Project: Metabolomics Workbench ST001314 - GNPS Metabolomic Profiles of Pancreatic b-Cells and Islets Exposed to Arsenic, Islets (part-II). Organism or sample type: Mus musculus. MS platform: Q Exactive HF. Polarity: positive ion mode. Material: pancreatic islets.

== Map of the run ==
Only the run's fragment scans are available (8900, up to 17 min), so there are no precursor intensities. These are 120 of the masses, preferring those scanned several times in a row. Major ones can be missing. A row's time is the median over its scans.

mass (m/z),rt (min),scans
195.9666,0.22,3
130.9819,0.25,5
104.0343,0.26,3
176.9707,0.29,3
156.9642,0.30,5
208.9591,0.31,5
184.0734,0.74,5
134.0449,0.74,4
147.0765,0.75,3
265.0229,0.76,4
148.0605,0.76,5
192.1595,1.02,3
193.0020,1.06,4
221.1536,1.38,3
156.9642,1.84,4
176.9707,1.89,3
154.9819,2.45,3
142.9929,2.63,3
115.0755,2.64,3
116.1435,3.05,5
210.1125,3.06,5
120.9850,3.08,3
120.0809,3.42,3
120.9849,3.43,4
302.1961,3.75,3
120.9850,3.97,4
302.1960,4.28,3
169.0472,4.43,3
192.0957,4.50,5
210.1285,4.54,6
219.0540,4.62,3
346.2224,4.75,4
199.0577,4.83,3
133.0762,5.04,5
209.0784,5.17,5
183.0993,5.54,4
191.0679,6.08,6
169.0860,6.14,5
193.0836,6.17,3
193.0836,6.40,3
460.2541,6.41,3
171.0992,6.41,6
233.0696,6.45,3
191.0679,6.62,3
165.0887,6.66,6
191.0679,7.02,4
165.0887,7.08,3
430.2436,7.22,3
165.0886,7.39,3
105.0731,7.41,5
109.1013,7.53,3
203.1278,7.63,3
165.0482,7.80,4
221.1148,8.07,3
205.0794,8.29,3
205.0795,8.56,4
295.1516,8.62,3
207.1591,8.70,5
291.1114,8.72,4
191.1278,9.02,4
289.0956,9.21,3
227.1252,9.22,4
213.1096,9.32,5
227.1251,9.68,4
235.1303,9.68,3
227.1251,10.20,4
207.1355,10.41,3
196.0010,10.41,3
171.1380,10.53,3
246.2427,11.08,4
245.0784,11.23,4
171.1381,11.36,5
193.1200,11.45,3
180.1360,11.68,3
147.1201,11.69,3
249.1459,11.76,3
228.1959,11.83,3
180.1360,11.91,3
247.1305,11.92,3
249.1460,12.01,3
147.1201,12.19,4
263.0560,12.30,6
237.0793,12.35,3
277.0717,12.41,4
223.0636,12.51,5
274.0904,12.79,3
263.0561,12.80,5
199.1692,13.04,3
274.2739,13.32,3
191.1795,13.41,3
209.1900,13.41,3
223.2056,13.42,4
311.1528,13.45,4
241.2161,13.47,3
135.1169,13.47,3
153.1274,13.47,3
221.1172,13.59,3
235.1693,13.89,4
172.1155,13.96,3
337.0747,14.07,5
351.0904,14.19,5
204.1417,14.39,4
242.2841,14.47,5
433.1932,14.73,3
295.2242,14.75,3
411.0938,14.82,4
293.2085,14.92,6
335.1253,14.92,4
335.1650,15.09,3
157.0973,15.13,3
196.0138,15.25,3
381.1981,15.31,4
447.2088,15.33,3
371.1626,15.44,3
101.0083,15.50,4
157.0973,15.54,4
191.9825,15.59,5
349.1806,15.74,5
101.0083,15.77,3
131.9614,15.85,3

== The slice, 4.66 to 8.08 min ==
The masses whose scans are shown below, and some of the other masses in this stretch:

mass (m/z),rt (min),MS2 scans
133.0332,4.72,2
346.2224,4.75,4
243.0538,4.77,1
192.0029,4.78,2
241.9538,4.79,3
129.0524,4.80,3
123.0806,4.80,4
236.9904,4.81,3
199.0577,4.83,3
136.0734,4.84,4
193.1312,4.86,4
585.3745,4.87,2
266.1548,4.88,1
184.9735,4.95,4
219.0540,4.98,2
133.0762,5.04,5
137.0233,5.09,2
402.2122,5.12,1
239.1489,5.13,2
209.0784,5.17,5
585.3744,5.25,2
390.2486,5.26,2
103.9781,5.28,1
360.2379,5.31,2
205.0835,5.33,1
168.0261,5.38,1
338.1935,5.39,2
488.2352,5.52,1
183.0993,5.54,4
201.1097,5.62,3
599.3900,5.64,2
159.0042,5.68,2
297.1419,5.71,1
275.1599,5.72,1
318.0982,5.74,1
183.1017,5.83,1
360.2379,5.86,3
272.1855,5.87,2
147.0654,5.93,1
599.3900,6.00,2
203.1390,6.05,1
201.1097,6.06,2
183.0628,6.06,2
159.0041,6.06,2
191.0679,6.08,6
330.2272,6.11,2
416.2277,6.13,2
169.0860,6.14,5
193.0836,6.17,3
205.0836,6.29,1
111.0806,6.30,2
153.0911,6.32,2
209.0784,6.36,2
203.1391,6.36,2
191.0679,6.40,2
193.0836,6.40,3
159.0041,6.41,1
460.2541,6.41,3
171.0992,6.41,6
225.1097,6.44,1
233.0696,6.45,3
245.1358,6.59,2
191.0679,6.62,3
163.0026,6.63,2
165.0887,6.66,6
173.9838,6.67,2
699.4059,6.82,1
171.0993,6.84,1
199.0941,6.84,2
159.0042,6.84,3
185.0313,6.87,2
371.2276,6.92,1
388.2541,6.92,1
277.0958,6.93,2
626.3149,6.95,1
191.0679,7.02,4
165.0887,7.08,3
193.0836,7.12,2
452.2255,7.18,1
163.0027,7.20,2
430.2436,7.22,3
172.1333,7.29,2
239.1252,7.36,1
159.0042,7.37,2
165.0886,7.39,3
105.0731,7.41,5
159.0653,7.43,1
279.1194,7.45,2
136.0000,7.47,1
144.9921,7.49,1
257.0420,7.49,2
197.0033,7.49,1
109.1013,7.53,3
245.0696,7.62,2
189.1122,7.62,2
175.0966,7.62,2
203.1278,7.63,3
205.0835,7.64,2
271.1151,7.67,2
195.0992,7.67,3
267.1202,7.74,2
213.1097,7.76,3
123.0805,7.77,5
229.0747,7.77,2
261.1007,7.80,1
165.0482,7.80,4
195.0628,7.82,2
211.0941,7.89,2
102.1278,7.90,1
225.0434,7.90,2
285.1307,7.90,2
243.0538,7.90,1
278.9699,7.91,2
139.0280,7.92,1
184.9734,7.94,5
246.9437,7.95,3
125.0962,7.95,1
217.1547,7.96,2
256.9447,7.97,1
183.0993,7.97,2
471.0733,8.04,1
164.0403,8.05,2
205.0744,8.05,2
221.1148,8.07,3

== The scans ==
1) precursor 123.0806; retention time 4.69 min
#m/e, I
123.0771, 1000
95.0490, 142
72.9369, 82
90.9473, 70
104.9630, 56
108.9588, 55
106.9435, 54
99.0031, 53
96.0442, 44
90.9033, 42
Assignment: Precursor loses C2H4 to 95.0490.

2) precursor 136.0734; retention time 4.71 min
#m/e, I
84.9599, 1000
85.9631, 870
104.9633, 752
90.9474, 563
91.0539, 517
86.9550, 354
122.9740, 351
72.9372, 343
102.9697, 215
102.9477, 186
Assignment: Reads as inorganic or metal-containing ion.

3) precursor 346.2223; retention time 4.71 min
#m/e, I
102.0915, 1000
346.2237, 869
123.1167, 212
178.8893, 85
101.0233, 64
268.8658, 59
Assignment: Ion C17H32NO6+, likely [M+H]+ of C17H31NO6; structure open.
Fragment ions:
346.2237 C17H32NO6+ (precursor)
123.1167 C9H15+
102.0915 C5H12NO+
101.0233 C4H5O3+
Ranked candidates for C17H31NO6 [M+H]+:
CC1(C)CC(O)(C(CC(=O)O)C(=O)O)C(C)(C)C(C)(C)N1CCO (9%)
CC1(C)CC(C)(O)C(C)(OC(=O)CCC(=O)O)C(C)(C)N1CCO (3%)
CC1(C)C(OC(=O)CCC(=O)O)C(O)C(C)(C)C(C)(C)N1CCO (3%)
none of these (85%)

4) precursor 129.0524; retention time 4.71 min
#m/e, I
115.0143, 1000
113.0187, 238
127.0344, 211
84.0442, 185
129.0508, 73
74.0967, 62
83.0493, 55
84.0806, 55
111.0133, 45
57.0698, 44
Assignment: Reads as magnesium adduct ion (MgC6H10Na+).

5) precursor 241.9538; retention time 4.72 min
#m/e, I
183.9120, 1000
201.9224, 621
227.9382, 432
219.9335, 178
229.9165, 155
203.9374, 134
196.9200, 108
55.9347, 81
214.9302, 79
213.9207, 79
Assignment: Reads as inorganic or metal-containing ion.

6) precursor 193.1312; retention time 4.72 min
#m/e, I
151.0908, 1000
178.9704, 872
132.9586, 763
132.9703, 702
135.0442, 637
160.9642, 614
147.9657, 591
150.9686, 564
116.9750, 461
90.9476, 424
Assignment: Reads as inorganic or metal-containing ion. A better scan would help confirm this.

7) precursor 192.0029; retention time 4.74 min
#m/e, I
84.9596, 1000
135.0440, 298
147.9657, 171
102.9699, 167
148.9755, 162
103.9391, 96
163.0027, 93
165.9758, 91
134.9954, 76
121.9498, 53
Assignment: Reads as inorganic or metal-containing ion.

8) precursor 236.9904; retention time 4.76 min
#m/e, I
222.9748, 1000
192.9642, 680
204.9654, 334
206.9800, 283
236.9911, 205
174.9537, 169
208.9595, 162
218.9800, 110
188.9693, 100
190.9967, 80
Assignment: Reads as inorganic or metal-containing ion.

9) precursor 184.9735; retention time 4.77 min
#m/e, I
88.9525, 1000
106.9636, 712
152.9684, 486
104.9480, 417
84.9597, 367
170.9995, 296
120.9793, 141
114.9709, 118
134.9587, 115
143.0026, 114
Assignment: Reads as inorganic or metal-containing ion.

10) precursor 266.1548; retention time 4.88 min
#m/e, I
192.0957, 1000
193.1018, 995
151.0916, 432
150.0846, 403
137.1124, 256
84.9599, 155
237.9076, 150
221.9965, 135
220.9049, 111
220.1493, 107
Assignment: Precursor loses CH2O2 to 220.1493, C5H7NO3 to 137.1124.

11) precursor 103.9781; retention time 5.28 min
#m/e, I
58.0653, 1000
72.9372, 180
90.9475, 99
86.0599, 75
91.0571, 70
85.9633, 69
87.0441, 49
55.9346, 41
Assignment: Unknown.

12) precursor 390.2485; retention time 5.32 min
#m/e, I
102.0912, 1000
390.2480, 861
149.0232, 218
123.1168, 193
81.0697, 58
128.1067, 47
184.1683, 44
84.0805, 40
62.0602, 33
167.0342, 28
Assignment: Tentative composition C19H36NO7+.
Fragment ions:
390.2480 C19H36NO7+ (precursor)
149.0232 C8H5O3+
128.1067 C7H14NO+
123.1168 C9H15+
102.0912 C5H12NO+
84.0805 C5H10N+
81.0697 C6H9+

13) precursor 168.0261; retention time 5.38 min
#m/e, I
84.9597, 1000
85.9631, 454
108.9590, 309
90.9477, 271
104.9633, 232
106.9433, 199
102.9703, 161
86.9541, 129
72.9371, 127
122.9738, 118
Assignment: Reads as inorganic or metal-containing ion.

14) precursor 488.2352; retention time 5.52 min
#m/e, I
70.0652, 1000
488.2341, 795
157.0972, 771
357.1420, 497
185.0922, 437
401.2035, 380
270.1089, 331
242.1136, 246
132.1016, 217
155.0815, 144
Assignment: Ion C20H34N5O9+, likely [M+H]+ of C20H33N5O9; structure open.
Fragment ions:
488.2341 C20H34N5O9+ (precursor)
401.2035 C17H29N4O7+
270.1089 C11H16N3O5+
242.1136 C10H16N3O4+
185.0922 C8H13N2O3+
157.0972 C7H13N2O2+
155.0815 C7H11N2O2+
132.1016 C6H14NO2+
70.0652 C4H8N+

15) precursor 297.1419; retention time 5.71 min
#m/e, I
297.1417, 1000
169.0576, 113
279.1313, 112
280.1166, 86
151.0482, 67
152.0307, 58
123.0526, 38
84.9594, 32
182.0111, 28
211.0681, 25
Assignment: Ion C12H22N2NaO5+, likely [M+Na]+ of C12H22N2O5; structure open.
Fragment ions:
297.1417 C12H22N2NaO5+ (precursor)
279.1313 C12H20N2NaO4+
211.0681 C7H12N2NaO4+
169.0576 C5H10N2NaO3+
152.0307 C5H7NNaO3+
151.0482 C5H8N2NaO2+
123.0526 C4H8N2NaO+

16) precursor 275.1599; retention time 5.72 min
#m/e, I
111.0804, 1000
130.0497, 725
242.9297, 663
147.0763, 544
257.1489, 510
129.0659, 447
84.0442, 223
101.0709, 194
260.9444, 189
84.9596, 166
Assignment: Elutes with scan 15, and together they fit one molecule, C12H22N2O5, as [M+Na]+ there and [M+H]+ here. So this ion is probably C12H23N2O5+.
Fragment ions:
257.1489 C12H21N2O4+
147.0763 C5H11N2O3+
130.0497 C5H8NO3+
129.0659 C5H9N2O2+
111.0804 C7H11O+
101.0709 C4H9N2O+
84.0442 C4H6NO+

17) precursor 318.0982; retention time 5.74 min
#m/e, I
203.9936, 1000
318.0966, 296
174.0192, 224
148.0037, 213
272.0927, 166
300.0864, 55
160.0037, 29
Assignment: Ion C11H21NNaO6S+, likely [M+Na]+ of C11H21NO6S; structure open.
Fragment ions:
318.0966 C11H21NNaO6S+ (precursor)
300.0864 C11H19NNaO5S+
272.0927 C10H19NNaO4S+
203.9936 C4H7NNaO5S+

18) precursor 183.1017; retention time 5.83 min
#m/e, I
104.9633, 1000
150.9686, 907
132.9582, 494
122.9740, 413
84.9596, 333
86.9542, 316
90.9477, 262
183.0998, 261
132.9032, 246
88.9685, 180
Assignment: Tentative composition C10H15O3+. The call may need more than this one scan. Much of the strong signal is not assigned to this ion.

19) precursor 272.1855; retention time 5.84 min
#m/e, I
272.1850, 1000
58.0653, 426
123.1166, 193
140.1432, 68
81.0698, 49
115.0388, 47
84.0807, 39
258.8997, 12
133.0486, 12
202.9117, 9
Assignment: The ion is C14H26NO4+. Likely class: Fatty Acyls.
Fragment ions:
272.1850 C14H26NO4+ (precursor)
140.1432 C9H18N+
123.1166 C9H15+
115.0388 C5H7O3+
84.0807 C5H10N+
81.0698 C6H9+
58.0653 C3H8N+

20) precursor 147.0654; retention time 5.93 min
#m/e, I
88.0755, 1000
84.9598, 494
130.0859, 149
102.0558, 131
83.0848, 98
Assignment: Not annotated.

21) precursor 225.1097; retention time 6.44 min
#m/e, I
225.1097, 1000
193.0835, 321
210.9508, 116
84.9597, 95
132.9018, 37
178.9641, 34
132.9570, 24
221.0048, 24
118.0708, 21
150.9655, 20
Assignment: Ion C10H18NaO4+, likely [M+Na]+ of C10H18O4; structure open.
Fragment ions:
225.1097 C10H18NaO4+ (precursor)
193.0835 C9H14NaO3+
Ranked candidates for C10H18O4 [M+Na]+:
Sebacic acid, O=C(O)CCCCCCCCC(=O)O (38%)
none of these (62%)

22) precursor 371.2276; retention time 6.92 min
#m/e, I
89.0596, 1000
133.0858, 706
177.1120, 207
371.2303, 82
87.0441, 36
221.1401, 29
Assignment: The ion is C16H35O9+.
Fragment ions:
371.2303 C16H35O9+ (precursor)
177.1120 C8H17O4+
133.0858 C6H13O3+
89.0596 C4H9O2+

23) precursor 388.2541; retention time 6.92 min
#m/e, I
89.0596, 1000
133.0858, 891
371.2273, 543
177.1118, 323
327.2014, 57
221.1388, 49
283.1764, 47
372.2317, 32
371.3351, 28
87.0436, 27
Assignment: Best structure, with high confidence: Octaethylene glycol, OCCOCCOCCOCCOCCOCCOCCOCCO (C16H34O9, [M+NH4]+).
Fragment ions:
371.2273 C16H35O9+
327.2014 C14H31O8+ (piece *OCCOCCOCCOCCOCCOCCOCCO)
177.1118 C8H17O4+ (piece *CCOCCOCCOCCO)
133.0858 C6H13O3+ (piece *CCOCCOCCO)
89.0596 C4H9O2+ (piece *CCOCCO)
Ranked candidates for C16H34O9 [M+NH4]+:
Octaethylene glycol, OCCOCCOCCOCCOCCOCCOCCOCCO (92%)
none of these (8%)

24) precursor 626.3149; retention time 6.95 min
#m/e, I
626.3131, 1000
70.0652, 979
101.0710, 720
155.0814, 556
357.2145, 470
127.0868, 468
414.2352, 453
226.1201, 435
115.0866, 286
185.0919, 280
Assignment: Ion C27H44N7O10+, likely [M+H]+ of C27H43N7O10; structure open.
Fragment ions:
626.3131 C27H44N7O10+ (precursor)
414.2352 C18H32N5O6+
357.2145 C18H31NO6+•
226.1201 C12H18O4+•
185.0919 C8H13N2O3+
155.0814 C7H11N2O2+
127.0868 C6H11N2O+
115.0866 C5H11N2O+
101.0710 C4H9N2O+
70.0652 C4H8N+

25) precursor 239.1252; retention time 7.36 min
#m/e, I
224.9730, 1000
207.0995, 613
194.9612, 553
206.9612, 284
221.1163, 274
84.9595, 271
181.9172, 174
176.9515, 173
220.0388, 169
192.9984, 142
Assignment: Precursor loses CH4O to 207.0995.

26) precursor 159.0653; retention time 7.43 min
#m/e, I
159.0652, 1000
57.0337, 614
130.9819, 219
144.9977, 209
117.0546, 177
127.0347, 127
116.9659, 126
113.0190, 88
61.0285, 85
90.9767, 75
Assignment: The ion is C7H11O4+. Possibly formed in the source.

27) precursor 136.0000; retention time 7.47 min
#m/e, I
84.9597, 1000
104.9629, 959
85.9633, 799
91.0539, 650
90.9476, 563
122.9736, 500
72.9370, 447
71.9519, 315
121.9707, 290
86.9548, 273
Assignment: Reads as inorganic or metal-containing ion.

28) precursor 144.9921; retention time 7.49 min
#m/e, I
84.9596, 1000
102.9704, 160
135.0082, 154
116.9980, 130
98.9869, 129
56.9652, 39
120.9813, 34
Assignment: Reads as inorganic or metal-containing ion.

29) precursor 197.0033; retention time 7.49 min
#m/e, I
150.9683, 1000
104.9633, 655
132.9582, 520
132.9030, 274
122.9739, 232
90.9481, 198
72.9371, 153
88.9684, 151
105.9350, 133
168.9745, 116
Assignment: Reads as inorganic or metal-containing ion.

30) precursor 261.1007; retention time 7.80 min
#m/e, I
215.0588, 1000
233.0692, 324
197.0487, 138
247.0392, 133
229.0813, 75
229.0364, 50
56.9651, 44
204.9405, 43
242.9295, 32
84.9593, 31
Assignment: Precursor loses C2H4 to 233.0692, C2H6O to 215.0588.

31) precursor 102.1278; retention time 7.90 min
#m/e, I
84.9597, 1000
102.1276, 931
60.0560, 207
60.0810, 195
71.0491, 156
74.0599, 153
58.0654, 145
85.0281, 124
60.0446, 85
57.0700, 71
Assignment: Ion C6H16N+, likely [M+H]+ of C6H15N; structure open.

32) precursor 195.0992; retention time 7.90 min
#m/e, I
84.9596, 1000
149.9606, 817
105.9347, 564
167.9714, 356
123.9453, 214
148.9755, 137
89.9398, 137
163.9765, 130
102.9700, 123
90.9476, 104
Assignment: Reads as inorganic or metal-containing ion.

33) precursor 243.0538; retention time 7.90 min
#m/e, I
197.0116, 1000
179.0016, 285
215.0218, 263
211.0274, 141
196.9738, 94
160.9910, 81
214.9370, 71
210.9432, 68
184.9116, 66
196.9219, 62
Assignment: Reads as metal adduct ion.

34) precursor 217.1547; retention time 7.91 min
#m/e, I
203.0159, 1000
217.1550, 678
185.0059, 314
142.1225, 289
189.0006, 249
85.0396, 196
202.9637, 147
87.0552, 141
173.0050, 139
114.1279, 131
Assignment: Tentative composition C10H21N2O3+. A better scan would help confirm this.

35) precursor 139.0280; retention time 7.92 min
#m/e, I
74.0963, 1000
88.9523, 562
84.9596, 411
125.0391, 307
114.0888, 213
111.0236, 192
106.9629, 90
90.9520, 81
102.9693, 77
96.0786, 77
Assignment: Not annotated.

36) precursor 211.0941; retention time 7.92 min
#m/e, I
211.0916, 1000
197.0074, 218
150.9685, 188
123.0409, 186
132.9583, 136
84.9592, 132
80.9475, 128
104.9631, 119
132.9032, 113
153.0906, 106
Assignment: No confident match or formula.

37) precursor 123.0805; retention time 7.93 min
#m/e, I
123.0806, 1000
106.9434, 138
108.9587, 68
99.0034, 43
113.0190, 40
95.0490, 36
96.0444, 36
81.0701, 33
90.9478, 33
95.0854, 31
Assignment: Ion C8H11O+, likely [M+H]+ of C8H10O; structure open.

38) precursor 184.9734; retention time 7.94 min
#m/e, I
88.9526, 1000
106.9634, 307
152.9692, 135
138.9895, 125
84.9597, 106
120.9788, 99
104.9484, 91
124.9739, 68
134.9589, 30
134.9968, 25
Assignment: Reads as inorganic or metal-containing ion.

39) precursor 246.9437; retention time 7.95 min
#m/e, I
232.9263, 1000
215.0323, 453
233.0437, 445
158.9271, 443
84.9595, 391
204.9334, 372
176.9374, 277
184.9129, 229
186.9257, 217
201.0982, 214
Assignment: Reads as inorganic or metal-containing ion.

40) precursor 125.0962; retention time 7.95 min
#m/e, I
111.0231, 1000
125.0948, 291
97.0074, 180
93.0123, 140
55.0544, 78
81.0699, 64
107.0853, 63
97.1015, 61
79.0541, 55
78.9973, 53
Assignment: The ion is C8H13O+. Much of the strong signal is not assigned to this ion.

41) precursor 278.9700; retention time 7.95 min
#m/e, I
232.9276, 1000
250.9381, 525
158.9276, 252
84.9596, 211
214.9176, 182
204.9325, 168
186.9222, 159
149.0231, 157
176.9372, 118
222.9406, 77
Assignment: Reads as inorganic or metal-containing ion.

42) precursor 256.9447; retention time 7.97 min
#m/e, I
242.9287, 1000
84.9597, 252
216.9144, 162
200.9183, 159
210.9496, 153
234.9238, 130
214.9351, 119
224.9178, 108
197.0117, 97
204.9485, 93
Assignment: Reads as inorganic or metal-containing ion.

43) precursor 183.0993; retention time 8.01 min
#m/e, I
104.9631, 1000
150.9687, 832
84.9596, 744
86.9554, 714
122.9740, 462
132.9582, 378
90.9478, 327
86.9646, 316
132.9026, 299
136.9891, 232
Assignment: Reads as inorganic or metal-containing ion.

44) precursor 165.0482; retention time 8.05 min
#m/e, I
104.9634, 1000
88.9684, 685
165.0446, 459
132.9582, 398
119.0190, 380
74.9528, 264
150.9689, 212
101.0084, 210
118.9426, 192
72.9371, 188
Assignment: Reads as inorganic or metal-containing ion.

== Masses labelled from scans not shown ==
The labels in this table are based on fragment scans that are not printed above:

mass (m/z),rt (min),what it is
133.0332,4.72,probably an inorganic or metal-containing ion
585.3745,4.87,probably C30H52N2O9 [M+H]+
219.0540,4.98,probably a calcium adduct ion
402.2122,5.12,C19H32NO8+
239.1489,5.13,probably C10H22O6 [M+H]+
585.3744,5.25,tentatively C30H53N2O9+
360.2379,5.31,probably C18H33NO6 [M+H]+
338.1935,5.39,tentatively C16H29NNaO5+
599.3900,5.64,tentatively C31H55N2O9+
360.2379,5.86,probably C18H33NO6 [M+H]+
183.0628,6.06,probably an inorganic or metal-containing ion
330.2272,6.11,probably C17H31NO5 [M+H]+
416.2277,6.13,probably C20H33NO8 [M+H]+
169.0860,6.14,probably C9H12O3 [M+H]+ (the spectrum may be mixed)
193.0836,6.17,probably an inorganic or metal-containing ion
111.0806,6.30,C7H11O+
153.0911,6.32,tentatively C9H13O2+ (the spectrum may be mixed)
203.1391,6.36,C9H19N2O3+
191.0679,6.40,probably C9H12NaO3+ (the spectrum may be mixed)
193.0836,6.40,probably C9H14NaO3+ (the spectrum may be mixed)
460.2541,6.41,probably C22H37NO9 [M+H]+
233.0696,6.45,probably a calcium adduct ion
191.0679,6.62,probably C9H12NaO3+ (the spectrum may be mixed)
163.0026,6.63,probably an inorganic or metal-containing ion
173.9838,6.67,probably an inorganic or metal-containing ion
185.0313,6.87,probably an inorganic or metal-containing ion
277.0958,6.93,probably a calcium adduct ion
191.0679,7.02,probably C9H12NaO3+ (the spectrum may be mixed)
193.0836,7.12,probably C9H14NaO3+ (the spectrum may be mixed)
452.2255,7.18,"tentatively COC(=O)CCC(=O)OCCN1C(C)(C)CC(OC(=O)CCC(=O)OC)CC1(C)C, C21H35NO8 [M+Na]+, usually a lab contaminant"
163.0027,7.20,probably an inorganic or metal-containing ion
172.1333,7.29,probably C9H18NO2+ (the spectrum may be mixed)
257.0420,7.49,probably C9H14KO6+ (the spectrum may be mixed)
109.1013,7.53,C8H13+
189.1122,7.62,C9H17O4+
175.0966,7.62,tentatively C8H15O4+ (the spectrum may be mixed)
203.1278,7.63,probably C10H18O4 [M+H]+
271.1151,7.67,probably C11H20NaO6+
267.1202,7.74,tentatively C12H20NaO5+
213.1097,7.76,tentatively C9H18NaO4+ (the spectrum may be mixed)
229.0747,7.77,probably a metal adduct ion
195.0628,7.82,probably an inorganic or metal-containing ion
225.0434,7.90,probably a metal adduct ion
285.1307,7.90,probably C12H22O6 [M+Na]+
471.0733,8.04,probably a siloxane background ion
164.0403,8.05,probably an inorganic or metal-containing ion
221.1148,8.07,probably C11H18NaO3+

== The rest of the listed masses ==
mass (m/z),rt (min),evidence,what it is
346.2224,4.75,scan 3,probably C17H31NO6 [M+H]+
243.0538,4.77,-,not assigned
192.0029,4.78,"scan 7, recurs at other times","probably an inorganic or metal-containing ion (perhaps background, or a peak's tail)"
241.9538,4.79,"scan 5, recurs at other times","probably an inorganic or metal-containing ion (perhaps background, or a peak's tail)"
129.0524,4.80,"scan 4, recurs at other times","probably a magnesium adduct ion (perhaps background, or a peak's tail)"
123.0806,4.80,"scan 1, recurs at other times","not assigned (perhaps background, or a peak's tail)"
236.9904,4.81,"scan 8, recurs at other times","probably an inorganic or metal-containing ion (perhaps background, or a peak's tail)"
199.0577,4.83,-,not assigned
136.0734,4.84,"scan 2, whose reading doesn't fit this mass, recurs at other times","not assigned (perhaps background, or a peak's tail)"
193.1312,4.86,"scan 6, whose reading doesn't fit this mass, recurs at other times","not assigned (perhaps background, or a peak's tail)"
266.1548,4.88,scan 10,not assigned
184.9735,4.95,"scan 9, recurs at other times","probably an inorganic or metal-containing ion (perhaps background, or a peak's tail)"
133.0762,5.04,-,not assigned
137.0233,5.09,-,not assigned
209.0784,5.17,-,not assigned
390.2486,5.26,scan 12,tentatively C19H36NO7+
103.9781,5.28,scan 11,not assigned
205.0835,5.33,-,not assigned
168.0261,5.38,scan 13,probably an inorganic or metal-containing ion
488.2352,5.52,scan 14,probably C20H33N5O9 [M+H]+
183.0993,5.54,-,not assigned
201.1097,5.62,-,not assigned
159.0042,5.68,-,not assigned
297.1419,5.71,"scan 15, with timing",probably [M+Na]+ of the molecule that gives 275.1599 (C12H22N2O5)
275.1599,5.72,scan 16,probably C12H22N2O5 [M+H]+
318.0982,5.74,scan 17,probably C11H21NO6S [M+Na]+
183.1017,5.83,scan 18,tentatively C10H15O3+ (the spectrum may be mixed)
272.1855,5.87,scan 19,C14H26NO4+
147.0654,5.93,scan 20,not assigned
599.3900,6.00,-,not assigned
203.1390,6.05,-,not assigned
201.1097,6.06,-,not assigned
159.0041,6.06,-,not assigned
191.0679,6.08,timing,probably [M+Na]+ of the molecule that gives 169.0860 (C9H12O3)
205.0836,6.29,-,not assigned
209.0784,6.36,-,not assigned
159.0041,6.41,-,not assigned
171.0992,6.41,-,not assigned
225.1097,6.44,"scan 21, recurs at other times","probably C10H18O4 [M+Na]+ (perhaps background, or a peak's tail)"
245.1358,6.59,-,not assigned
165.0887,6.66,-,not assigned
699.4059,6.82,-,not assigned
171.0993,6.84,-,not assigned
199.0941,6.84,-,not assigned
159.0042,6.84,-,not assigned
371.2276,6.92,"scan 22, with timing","probably [M+H]+ of the molecule that gives 388.2541 (Octaethylene glycol), usually a lab contaminant"
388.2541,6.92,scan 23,"Octaethylene glycol, C16H34O9 [M+NH4]+, usually a lab contaminant"
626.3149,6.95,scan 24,probably C27H43N7O10 [M+H]+
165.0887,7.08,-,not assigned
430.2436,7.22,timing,"probably [M+H]+ of the molecule that gives 452.2255 (C21H35NO8), usually a lab contaminant"
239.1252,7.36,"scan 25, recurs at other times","not assigned (perhaps background, or a peak's tail)"
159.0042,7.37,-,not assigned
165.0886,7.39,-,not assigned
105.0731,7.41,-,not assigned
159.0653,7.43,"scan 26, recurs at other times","probably C7H11O4+ (perhaps background, or a peak's tail)"
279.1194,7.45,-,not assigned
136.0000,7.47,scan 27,probably an inorganic or metal-containing ion
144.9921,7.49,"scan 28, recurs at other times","probably an inorganic or metal-containing ion (perhaps background, or a peak's tail)"
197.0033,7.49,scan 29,probably an inorganic or metal-containing ion
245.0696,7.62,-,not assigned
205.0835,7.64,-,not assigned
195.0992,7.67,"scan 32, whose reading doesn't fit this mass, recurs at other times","not assigned (perhaps background, or a peak's tail)"
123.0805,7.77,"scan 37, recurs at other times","probably C8H10O [M+H]+ (perhaps background, or a peak's tail)"
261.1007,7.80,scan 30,not assigned
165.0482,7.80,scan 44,probably an inorganic or metal-containing ion
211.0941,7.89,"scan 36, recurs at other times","not assigned (perhaps background, or a peak's tail)"
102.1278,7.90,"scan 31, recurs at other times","probably C6H15N [M+H]+ (perhaps background, or a peak's tail)"
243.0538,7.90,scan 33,probably a metal adduct ion
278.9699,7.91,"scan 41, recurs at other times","probably an inorganic or metal-containing ion (perhaps background, or a peak's tail)"
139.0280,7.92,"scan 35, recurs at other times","not assigned (perhaps background, or a peak's tail)"
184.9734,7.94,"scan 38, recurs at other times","probably an inorganic or metal-containing ion (perhaps background, or a peak's tail)"
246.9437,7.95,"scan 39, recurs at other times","probably an inorganic or metal-containing ion (perhaps background, or a peak's tail)"
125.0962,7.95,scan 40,probably C8H13O+ (the spectrum may be mixed)
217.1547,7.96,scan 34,tentatively C10H21N2O3+
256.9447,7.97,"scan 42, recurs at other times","probably an inorganic or metal-containing ion (perhaps background, or a peak's tail)"
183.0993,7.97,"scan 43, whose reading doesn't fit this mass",not assigned
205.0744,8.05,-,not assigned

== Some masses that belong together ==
- At 5.72 min, 2 masses probably come from one molecule, C12H22N2O5: 275.1599 [M+H]+ and 297.1419 [M+Na]+.
- At 6.14 min, 2 masses probably come from one molecule, C9H12O3: 169.0860 [M+H]+ and 191.0679 [M+Na]+.
- At 6.92 min, 2 masses probably come from one molecule, Octaethylene glycol (C16H34O9), usually a lab contaminant: 388.2541 [M+NH4]+ and 371.2276 [M+H]+.
- At 7.18 min, 2 masses probably come from one molecule, tentatively COC(=O)CCC(=O)OCCN1C(C)(C)CC(OC(=O)CCC(=O)OC)CC1(C)C (C21H35NO8), usually a lab contaminant: 452.2255 [M+Na]+ and 430.2436 [M+H]+.